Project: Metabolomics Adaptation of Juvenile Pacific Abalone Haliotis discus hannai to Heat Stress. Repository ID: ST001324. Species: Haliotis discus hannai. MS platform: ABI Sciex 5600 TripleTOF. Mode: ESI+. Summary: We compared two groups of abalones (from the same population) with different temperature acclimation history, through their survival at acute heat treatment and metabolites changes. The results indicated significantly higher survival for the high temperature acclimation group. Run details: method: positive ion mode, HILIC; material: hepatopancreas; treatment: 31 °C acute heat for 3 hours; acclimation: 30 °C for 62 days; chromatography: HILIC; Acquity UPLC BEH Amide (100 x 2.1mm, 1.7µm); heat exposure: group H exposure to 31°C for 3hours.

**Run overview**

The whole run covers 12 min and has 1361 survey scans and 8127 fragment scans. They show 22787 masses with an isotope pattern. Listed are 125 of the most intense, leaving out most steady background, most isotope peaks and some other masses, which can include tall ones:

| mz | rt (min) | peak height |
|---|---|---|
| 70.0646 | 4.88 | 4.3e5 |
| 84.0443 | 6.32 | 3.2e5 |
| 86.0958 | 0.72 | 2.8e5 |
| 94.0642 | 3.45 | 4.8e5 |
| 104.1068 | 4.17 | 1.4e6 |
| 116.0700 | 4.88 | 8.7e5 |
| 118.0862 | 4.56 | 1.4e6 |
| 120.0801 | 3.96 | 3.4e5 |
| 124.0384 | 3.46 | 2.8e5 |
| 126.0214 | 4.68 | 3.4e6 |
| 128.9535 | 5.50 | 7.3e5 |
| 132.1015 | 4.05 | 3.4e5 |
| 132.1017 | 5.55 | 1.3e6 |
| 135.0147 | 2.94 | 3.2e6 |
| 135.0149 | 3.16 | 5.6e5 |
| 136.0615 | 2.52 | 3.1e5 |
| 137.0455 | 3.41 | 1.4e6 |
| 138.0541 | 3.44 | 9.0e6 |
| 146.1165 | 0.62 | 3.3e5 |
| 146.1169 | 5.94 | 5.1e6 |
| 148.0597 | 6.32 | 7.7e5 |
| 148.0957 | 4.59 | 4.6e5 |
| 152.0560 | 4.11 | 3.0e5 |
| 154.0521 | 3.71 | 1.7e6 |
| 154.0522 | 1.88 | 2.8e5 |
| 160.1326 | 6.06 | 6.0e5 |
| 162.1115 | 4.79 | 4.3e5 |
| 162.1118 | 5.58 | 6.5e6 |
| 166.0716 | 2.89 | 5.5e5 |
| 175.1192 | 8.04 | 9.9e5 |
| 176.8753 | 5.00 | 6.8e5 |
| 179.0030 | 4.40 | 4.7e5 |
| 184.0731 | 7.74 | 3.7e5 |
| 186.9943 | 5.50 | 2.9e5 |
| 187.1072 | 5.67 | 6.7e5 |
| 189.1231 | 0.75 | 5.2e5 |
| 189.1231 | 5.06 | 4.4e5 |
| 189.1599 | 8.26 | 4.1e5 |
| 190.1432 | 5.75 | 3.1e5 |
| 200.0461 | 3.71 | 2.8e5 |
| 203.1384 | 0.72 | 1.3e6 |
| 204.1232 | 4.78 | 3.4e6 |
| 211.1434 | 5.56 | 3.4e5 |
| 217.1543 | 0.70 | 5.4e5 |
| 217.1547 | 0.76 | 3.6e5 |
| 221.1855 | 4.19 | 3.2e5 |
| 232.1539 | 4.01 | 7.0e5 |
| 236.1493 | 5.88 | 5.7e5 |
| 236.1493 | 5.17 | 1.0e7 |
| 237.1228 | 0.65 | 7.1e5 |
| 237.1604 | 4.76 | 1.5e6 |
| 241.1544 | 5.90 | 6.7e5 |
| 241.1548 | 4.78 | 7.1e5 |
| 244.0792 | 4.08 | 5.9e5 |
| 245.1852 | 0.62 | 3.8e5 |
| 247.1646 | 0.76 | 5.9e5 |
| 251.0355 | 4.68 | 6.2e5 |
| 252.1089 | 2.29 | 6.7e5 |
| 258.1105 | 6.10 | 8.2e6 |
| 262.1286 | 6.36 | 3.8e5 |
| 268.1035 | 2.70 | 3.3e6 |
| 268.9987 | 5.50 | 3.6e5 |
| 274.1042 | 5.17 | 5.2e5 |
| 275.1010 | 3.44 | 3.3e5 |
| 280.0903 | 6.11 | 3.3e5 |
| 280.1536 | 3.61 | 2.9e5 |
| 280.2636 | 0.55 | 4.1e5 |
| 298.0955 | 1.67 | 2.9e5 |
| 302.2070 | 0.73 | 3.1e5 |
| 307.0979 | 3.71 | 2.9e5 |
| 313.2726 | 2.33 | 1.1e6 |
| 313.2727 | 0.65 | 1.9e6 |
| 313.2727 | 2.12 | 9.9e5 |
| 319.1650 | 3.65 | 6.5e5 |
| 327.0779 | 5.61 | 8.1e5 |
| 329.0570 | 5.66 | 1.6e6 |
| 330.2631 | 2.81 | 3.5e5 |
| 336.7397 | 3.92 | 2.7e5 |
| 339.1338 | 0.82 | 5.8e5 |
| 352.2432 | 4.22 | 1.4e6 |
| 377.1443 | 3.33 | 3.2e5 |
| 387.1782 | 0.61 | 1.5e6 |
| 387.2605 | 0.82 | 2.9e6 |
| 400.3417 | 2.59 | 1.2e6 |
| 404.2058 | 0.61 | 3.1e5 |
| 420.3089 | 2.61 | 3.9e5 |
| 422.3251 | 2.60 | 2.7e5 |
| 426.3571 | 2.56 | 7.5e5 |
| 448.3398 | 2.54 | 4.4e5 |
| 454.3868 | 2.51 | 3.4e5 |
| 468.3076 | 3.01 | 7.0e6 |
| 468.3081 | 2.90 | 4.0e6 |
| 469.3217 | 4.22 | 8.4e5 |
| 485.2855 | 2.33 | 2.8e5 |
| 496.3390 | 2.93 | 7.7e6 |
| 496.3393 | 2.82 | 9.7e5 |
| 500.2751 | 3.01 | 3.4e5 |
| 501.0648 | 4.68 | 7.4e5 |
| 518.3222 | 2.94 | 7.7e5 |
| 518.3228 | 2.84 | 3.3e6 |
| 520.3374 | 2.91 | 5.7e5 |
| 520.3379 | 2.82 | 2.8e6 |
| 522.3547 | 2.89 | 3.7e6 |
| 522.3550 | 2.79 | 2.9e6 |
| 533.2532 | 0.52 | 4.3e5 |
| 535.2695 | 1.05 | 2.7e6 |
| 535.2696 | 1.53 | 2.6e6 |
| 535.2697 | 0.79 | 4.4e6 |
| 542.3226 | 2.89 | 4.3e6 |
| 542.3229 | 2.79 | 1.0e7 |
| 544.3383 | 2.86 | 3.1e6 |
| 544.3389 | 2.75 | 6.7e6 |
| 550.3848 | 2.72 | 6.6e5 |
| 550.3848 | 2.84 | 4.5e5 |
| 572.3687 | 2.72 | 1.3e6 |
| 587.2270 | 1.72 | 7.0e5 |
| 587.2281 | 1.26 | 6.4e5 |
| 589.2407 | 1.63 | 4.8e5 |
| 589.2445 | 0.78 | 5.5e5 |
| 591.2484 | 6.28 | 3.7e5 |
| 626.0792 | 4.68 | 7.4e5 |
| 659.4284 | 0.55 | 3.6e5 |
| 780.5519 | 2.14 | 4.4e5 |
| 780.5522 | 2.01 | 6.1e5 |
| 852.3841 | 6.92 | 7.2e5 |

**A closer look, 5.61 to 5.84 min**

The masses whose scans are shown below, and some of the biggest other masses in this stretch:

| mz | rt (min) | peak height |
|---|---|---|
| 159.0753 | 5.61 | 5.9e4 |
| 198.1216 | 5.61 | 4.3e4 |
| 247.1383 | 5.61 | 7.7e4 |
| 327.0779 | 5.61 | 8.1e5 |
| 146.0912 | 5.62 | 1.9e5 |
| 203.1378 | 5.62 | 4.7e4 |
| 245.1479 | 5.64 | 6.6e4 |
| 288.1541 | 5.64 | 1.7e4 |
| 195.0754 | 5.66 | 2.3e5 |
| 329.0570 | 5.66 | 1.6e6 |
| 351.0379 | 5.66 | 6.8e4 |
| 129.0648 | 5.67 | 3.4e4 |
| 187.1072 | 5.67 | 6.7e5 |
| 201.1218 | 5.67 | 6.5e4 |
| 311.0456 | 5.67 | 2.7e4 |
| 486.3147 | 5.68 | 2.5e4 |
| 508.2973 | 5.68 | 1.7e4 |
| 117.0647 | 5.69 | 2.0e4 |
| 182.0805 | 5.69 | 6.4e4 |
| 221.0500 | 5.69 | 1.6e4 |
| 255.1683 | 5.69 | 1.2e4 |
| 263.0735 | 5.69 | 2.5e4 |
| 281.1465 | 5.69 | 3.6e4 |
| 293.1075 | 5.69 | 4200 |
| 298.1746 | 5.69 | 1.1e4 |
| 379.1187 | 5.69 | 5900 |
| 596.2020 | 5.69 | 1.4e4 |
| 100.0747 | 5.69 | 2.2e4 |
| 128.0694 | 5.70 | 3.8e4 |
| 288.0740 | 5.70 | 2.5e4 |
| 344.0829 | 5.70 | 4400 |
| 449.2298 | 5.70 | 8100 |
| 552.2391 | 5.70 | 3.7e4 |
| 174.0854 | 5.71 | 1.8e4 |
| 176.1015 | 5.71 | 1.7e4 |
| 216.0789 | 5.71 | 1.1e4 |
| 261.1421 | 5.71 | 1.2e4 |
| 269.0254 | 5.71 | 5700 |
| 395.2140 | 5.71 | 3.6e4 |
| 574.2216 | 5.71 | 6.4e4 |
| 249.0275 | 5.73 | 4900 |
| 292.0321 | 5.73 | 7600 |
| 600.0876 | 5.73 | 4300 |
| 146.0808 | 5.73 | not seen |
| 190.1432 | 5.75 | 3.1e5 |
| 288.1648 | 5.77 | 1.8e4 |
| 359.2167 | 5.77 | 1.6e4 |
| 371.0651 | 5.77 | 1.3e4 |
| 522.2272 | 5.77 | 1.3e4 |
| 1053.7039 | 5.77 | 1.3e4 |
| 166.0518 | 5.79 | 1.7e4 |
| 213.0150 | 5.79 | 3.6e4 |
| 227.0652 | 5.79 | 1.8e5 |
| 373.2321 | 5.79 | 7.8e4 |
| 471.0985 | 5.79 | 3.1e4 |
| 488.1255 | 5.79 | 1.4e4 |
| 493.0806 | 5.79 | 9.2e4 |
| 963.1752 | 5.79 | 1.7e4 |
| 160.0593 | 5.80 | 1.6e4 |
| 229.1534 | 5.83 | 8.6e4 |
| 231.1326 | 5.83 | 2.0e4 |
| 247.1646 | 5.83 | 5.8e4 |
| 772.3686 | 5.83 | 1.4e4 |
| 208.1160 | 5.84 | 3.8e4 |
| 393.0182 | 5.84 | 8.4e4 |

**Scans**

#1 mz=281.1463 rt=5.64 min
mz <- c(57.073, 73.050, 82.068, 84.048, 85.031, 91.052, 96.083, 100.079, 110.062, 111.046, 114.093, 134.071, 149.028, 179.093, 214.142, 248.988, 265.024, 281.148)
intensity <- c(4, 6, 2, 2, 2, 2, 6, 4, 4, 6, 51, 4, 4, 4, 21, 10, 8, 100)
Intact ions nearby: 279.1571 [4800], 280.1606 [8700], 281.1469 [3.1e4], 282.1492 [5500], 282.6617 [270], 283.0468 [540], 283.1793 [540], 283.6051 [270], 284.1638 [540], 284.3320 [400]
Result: Likely formula C12H22N2O4 ([M+Na]+, ion C12H22N2NaO4+). Another ion of the same compound would help confirm this. Confidence 0.91.
Assigned peaks:
96.083: C6H10N+ (loss of C6H12NNaO4)
110.062: C6H8NO+ (loss of C6H14NNaO3)
111.046: C6H7O2+ (loss of C6H15N2NaO2)
114.093: C6H12NO+ (loss of C6H10NNaO3)
214.142: C9H21NNaO3+ (loss of C3HNO)
281.148: precursor

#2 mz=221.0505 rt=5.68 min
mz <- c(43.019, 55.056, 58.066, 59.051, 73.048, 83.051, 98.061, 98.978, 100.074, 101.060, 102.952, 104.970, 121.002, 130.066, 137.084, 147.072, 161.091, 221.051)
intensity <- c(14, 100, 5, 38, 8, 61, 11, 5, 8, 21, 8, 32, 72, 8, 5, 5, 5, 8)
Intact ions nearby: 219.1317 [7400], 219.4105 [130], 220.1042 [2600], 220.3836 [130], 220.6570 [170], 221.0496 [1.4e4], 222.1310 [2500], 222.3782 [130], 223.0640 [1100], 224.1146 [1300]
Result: By mass alone: 130.066 C9H8N+, 83.051 C5H7O+, 59.051 C3H7O+, 55.056 C4H7+, 43.019 C2H3O+. No confident formula. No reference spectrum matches.

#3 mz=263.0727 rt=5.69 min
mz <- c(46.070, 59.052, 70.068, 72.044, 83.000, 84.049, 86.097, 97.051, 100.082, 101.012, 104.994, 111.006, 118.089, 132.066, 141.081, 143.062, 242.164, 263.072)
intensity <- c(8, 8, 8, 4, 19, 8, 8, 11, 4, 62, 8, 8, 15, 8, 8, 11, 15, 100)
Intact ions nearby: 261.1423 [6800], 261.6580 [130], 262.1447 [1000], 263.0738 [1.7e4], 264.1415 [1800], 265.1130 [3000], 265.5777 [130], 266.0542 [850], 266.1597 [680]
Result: By mass alone: 132.066 C5H10NO3+, 86.097 C5H12N+, 72.044 C3H6NO+. No confident formula. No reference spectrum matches.

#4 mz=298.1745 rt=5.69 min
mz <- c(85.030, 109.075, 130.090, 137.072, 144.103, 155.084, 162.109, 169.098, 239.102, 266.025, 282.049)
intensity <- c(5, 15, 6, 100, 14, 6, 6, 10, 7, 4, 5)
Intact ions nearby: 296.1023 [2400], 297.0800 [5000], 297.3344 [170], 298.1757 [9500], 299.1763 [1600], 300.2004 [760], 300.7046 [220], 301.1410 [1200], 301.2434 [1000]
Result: Tentative formulas, best first: C14H24N3O4+, score 0.42. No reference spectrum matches.

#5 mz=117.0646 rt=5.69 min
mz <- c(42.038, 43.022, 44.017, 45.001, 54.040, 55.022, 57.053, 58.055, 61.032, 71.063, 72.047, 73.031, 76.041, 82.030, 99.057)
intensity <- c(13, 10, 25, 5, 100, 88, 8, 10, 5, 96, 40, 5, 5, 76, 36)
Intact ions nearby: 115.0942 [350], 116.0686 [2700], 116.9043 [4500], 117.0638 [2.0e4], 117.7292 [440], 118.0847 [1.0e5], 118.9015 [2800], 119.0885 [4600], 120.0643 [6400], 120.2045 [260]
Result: Ion formula probably C4H9N2O2+. Some main peaks are unassigned, so the spectrum may be mixed.

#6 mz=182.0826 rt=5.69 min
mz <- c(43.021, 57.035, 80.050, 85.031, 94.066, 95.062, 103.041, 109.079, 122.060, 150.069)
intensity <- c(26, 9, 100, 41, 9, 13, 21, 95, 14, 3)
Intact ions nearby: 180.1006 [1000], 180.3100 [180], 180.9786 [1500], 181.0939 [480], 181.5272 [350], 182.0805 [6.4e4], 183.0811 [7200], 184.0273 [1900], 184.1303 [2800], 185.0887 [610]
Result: By mass alone: 80.050 C5H6N+, 57.035 C3H5O+. No confident formula. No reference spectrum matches.

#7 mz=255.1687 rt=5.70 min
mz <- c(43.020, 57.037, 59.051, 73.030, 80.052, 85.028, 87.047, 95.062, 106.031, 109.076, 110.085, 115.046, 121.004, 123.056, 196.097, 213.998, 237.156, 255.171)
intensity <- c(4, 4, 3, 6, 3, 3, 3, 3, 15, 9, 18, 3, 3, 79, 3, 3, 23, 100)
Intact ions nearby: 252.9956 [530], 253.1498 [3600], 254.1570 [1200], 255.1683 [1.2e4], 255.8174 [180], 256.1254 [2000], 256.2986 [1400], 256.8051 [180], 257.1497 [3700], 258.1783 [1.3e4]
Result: Precursor ion composition C13H23N2O3+; no structure assigned.
Assigned peaks:
73.030: C3H5O2+ (loss of C10H18N2O)
106.031: C6H4NO+
109.076: C6H9N2+ (loss of C7H14O3)
123.056: C6H7N2O+ (loss of C7H16O2)
255.171: precursor

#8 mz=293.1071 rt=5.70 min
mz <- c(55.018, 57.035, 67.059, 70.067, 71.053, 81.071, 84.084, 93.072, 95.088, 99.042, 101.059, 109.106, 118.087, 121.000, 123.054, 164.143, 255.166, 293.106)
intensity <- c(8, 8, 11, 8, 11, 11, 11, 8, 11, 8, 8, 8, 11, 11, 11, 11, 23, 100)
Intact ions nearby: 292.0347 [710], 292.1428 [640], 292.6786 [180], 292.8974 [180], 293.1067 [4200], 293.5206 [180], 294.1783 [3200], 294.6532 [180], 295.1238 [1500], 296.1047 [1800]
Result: By mass alone: 93.072 C7H9+, 81.071 C6H9+, 70.067 C4H8N+, 57.035 C3H5O+, 55.018 C3H3O+. No confident formula. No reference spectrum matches.

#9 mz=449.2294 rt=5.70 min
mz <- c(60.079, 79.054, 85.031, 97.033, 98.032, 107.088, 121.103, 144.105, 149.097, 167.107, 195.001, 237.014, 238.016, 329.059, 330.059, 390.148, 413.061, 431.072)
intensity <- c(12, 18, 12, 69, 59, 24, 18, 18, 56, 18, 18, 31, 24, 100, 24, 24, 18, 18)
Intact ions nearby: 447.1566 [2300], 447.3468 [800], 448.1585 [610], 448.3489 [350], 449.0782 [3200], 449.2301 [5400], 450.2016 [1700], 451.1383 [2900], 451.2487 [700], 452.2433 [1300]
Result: By mass alone: 144.105 C7H14NO2+, 121.103 C9H13+. No confident formula. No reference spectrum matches.

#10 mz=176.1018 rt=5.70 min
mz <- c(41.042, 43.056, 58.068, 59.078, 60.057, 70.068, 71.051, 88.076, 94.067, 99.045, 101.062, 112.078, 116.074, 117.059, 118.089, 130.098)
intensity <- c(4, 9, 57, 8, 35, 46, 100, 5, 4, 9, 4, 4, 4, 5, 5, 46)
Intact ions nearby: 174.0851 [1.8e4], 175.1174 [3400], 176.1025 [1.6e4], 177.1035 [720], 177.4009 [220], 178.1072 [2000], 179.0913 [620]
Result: Tentatively 5-Guanidino-2-hydroxypentanoic acid, N=C(N)NCCCC(O)C(=O)O (C6H13N3O3, [M+H]+). Confidence 0.58.
Assigned peaks:
71.051: C4H7O+ (loss of C2H7N3O2)
88.076: C4H10NO+ (loss of C2H4N2O2)
99.045: C5H7O2+ (loss of CH7N3O)
130.098: C5H12N3O+ (loss of CH2O2)
Candidates for C6H13N3O3 [M+H]+, with the chance of each:
5-Guanidino-2-hydroxypentanoic acid, N=C(N)NCCCC(O)C(=O)O, p=58%
other, p=42%

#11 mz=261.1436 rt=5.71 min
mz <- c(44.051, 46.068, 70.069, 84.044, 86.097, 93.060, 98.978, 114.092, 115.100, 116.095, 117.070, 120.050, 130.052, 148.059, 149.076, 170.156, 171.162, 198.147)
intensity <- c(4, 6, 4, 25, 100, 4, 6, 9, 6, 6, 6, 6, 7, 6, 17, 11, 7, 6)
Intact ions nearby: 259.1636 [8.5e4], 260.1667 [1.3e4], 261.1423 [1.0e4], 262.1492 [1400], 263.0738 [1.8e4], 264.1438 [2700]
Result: Likely formula C11H20N2O5 ([M+H]+, ion C11H21N2O5+). Confidence 0.83.
Assigned peaks:
44.051: C2H6N+
84.044: C4H6NO+ (loss of C7H15NO4)
86.097: C5H12N+ (loss of C6H9NO5)
114.092: C6H12NO+ (loss of C5H9NO4)
117.070: C9H9+
130.052: C5H8NO3+ (loss of C6H13NO2)
170.156: C10H20NO+ (loss of CHNO4)
Candidates for C11H20N2O5 [M+H]+, with the chance of each:
CC(C)(C)C(N)C(=O)NC(CCC(=O)O)C(=O)O, p=5%
gamma-Glu-Ile, CCC(C)C(NC(=O)CCC(N)C(=O)O)C(=O)O, p=5%
Leu-Glu, CC(C)CC(N)C(=O)NC(CCC(=O)O)C(=O)O, p=4%
other, p=86%

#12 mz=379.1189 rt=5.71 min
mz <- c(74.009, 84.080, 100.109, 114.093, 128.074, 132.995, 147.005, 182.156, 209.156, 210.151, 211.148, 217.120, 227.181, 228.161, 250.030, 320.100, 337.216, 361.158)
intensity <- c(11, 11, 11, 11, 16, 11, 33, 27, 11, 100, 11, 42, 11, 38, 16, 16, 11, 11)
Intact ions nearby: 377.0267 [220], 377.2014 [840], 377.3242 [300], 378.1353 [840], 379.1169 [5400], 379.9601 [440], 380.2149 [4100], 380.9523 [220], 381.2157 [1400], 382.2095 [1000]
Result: By mass alone: 114.093 C6H12NO+, 84.080 C5H10N+. No confident formula. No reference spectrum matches.

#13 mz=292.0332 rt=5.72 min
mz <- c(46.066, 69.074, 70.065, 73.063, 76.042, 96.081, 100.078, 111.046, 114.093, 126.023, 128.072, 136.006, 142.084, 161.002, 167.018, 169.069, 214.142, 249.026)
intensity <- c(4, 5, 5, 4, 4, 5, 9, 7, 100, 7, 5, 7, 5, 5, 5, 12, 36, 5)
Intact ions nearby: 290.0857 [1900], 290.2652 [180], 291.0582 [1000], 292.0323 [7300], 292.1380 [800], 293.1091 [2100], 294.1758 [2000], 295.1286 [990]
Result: By mass alone: 70.065 C4H8N+. No confident formula. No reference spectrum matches.

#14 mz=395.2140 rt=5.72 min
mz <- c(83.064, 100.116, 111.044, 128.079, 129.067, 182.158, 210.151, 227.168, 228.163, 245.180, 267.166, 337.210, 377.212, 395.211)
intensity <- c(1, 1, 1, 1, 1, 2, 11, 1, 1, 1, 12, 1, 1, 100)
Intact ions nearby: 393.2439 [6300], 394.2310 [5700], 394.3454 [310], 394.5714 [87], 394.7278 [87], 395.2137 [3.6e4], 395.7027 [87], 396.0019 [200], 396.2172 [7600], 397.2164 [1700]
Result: No confident formula. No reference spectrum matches.

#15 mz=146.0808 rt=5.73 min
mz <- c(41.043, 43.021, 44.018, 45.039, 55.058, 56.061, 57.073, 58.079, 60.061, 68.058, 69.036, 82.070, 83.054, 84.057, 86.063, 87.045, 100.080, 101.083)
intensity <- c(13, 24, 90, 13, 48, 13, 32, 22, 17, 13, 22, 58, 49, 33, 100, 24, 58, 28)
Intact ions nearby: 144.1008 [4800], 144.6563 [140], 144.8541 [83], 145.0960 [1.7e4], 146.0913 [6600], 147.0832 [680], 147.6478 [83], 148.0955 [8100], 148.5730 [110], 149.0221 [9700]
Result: Composition C6H12NO3+; not identified further. Some main peaks are unassigned, so the spectrum may be mixed.

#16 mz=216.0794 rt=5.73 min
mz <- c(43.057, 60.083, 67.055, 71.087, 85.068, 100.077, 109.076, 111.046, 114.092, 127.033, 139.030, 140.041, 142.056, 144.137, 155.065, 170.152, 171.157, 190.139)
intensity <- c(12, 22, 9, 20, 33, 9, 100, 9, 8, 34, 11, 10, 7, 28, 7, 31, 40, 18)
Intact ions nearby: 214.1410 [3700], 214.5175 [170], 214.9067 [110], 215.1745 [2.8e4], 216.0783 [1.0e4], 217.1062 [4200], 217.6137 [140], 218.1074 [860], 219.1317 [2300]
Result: Ion formula probably C8H14N3O2S+. The call may need more than this one scan. Some main peaks are unassigned, so the spectrum may be mixed.

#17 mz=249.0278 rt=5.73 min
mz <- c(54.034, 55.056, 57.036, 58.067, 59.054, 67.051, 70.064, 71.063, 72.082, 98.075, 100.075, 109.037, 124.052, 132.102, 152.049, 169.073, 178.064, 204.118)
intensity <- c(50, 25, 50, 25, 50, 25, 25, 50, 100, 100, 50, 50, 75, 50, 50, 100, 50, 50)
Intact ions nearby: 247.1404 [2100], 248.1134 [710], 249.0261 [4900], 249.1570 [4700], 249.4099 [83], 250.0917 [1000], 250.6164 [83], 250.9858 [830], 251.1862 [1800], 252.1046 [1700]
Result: Precursor loses SO3 to 169.073. By mass alone: 70.064 C4H8N+, 58.067 C3H8N+, 55.056 C4H7+, 54.034 C3H4N+. No confident formula. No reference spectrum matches. The spectrum may be mixed.

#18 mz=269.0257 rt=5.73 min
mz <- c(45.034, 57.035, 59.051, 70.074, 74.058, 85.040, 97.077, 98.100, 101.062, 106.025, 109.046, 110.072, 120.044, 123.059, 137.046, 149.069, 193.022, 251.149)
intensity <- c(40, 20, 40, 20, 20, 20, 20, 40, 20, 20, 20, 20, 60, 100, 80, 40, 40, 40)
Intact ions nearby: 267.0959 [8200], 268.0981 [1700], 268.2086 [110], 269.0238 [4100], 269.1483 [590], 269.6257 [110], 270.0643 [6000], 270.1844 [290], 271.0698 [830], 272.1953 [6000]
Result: By mass alone: 85.040 C3H5N2O+, 59.051 C3H7O+, 57.035 C3H5O+, 45.034 C2H5O+. No confident formula. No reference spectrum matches.

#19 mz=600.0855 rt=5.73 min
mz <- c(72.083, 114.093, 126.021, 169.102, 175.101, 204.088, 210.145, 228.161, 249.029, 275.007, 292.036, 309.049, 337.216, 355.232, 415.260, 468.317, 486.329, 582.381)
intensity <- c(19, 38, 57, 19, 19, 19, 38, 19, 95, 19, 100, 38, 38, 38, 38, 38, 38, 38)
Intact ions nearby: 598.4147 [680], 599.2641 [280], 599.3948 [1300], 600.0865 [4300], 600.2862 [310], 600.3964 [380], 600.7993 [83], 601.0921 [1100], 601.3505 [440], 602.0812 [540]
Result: By mass alone: 114.093 C6H12NO+, 72.083 C4H10N+. No confident formula. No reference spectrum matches.

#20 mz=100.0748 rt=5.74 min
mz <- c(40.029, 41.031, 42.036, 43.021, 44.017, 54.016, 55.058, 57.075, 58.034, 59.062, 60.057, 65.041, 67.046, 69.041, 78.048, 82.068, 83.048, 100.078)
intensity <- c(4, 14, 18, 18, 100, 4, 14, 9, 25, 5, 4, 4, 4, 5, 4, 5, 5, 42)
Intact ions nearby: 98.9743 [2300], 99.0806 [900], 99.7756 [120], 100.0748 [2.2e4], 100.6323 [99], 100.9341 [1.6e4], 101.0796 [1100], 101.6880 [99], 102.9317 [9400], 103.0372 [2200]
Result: Ion formula probably C5H10NO+. Possibly formed in the source. Some main peaks are unassigned, so the spectrum may be mixed.

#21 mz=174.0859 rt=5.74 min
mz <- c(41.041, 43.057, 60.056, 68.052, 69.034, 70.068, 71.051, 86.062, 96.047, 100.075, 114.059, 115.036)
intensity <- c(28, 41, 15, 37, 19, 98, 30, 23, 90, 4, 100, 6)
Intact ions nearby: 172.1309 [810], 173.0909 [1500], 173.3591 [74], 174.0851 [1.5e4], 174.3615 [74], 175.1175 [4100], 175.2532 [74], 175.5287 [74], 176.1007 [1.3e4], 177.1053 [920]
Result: No confident formula. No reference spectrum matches.

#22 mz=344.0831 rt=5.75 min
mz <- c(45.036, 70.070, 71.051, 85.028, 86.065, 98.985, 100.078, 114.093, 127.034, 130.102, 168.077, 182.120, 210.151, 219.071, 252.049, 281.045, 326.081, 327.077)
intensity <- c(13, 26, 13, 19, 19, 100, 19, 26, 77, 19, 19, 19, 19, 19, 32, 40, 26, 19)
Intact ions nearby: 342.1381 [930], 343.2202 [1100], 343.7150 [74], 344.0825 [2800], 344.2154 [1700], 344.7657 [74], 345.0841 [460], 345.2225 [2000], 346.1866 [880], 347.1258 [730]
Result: By mass alone: 114.093 C6H12NO+, 71.051 C4H7O+. No confident formula. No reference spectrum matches.

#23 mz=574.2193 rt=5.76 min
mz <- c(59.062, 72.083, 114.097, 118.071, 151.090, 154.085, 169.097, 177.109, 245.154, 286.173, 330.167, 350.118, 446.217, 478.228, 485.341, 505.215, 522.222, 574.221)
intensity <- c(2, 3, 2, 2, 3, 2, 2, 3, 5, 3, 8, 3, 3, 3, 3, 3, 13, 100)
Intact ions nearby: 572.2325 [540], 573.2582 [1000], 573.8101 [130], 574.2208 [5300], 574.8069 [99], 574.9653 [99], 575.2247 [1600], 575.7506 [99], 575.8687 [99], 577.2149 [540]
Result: By mass alone: 72.083 C4H10N+, 59.062 C2H7N2+. No confident formula. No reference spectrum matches.

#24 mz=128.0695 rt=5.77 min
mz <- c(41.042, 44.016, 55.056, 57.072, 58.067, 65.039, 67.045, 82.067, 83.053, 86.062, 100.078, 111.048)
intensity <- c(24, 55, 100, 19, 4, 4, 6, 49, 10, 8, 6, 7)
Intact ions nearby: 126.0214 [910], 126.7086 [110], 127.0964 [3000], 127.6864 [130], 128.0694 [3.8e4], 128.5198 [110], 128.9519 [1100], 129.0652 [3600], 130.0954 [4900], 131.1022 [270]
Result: Likely formula C6H9NO2 ([M+H]+, ion C6H10NO2+). Some main peaks are unassigned, so the spectrum may be mixed.

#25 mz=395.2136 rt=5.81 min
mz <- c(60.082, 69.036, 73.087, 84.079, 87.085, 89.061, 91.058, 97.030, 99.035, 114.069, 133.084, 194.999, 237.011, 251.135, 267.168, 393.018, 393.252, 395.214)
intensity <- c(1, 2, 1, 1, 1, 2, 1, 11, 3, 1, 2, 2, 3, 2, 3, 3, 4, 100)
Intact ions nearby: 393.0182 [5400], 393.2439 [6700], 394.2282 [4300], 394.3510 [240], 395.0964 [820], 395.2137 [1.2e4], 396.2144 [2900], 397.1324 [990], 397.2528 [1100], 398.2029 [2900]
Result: By mass alone: 89.061 C4H9O2+, 60.082 C3H10N+. No confident formula. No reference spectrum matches.

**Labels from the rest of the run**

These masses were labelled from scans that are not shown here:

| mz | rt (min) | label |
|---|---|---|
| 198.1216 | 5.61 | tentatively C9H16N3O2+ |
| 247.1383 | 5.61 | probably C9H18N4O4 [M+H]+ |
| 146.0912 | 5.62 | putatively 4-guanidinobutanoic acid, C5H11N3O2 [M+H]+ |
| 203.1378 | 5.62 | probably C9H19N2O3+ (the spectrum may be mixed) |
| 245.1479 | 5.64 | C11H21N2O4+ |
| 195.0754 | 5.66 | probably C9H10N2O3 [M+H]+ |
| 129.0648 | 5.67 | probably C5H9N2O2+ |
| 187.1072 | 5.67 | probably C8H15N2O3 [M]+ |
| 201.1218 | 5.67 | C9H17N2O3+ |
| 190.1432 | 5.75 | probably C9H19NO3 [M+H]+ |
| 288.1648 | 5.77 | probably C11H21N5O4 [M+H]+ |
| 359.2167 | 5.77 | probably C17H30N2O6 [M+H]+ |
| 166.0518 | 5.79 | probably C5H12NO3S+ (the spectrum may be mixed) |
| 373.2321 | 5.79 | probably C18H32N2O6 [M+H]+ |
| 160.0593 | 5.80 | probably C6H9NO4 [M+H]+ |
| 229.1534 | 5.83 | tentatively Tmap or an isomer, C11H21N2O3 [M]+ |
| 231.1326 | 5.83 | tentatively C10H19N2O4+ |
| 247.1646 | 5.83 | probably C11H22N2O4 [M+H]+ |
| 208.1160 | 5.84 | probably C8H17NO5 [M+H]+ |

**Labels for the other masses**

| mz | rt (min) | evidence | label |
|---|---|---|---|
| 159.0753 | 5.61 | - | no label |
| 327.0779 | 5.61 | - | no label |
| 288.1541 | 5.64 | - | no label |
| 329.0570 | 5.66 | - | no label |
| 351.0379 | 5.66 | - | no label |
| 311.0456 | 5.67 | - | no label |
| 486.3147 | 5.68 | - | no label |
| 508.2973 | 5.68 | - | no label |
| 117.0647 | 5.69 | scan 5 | tentatively C4H9N2O2+ (the spectrum may be mixed) |
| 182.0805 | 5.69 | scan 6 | no label |
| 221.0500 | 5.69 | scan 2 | no label |
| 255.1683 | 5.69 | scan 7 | C13H23N2O3+ |
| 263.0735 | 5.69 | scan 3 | no label |
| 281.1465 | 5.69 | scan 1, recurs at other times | probably C12H22N2O4 [M+Na]+ (perhaps background, or a peak's tail) |
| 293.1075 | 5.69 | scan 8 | no label |
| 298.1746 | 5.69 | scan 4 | no label |
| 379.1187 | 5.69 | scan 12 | no label |
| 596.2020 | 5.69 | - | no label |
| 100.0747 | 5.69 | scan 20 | tentatively C5H10NO+ (the spectrum may be mixed) |
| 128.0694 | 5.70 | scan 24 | probably C6H9NO2 [M+H]+ (the spectrum may be mixed) |
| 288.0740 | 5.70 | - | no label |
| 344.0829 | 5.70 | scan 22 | no label |
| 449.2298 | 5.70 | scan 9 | no label |
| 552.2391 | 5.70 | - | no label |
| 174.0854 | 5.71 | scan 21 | no label |
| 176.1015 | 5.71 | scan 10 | tentatively 5-Guanidino-2-hydroxypentanoic acid, C6H13N3O3 [M+H]+ |
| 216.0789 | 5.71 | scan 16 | tentatively C8H14N3O2S+ (the spectrum may be mixed) |
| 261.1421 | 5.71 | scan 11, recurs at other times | probably C11H20N2O5 [M+H]+ (perhaps background, or a peak's tail) |
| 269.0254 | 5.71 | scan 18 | no label |
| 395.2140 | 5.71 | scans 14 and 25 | no label |
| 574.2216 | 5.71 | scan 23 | no label |
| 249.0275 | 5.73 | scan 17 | no label |
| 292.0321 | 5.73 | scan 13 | no label |
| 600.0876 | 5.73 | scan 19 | no label |
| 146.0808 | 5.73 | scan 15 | probably C6H12NO3+ (the spectrum may be mixed) (not in the survey scan, so doubtful) |
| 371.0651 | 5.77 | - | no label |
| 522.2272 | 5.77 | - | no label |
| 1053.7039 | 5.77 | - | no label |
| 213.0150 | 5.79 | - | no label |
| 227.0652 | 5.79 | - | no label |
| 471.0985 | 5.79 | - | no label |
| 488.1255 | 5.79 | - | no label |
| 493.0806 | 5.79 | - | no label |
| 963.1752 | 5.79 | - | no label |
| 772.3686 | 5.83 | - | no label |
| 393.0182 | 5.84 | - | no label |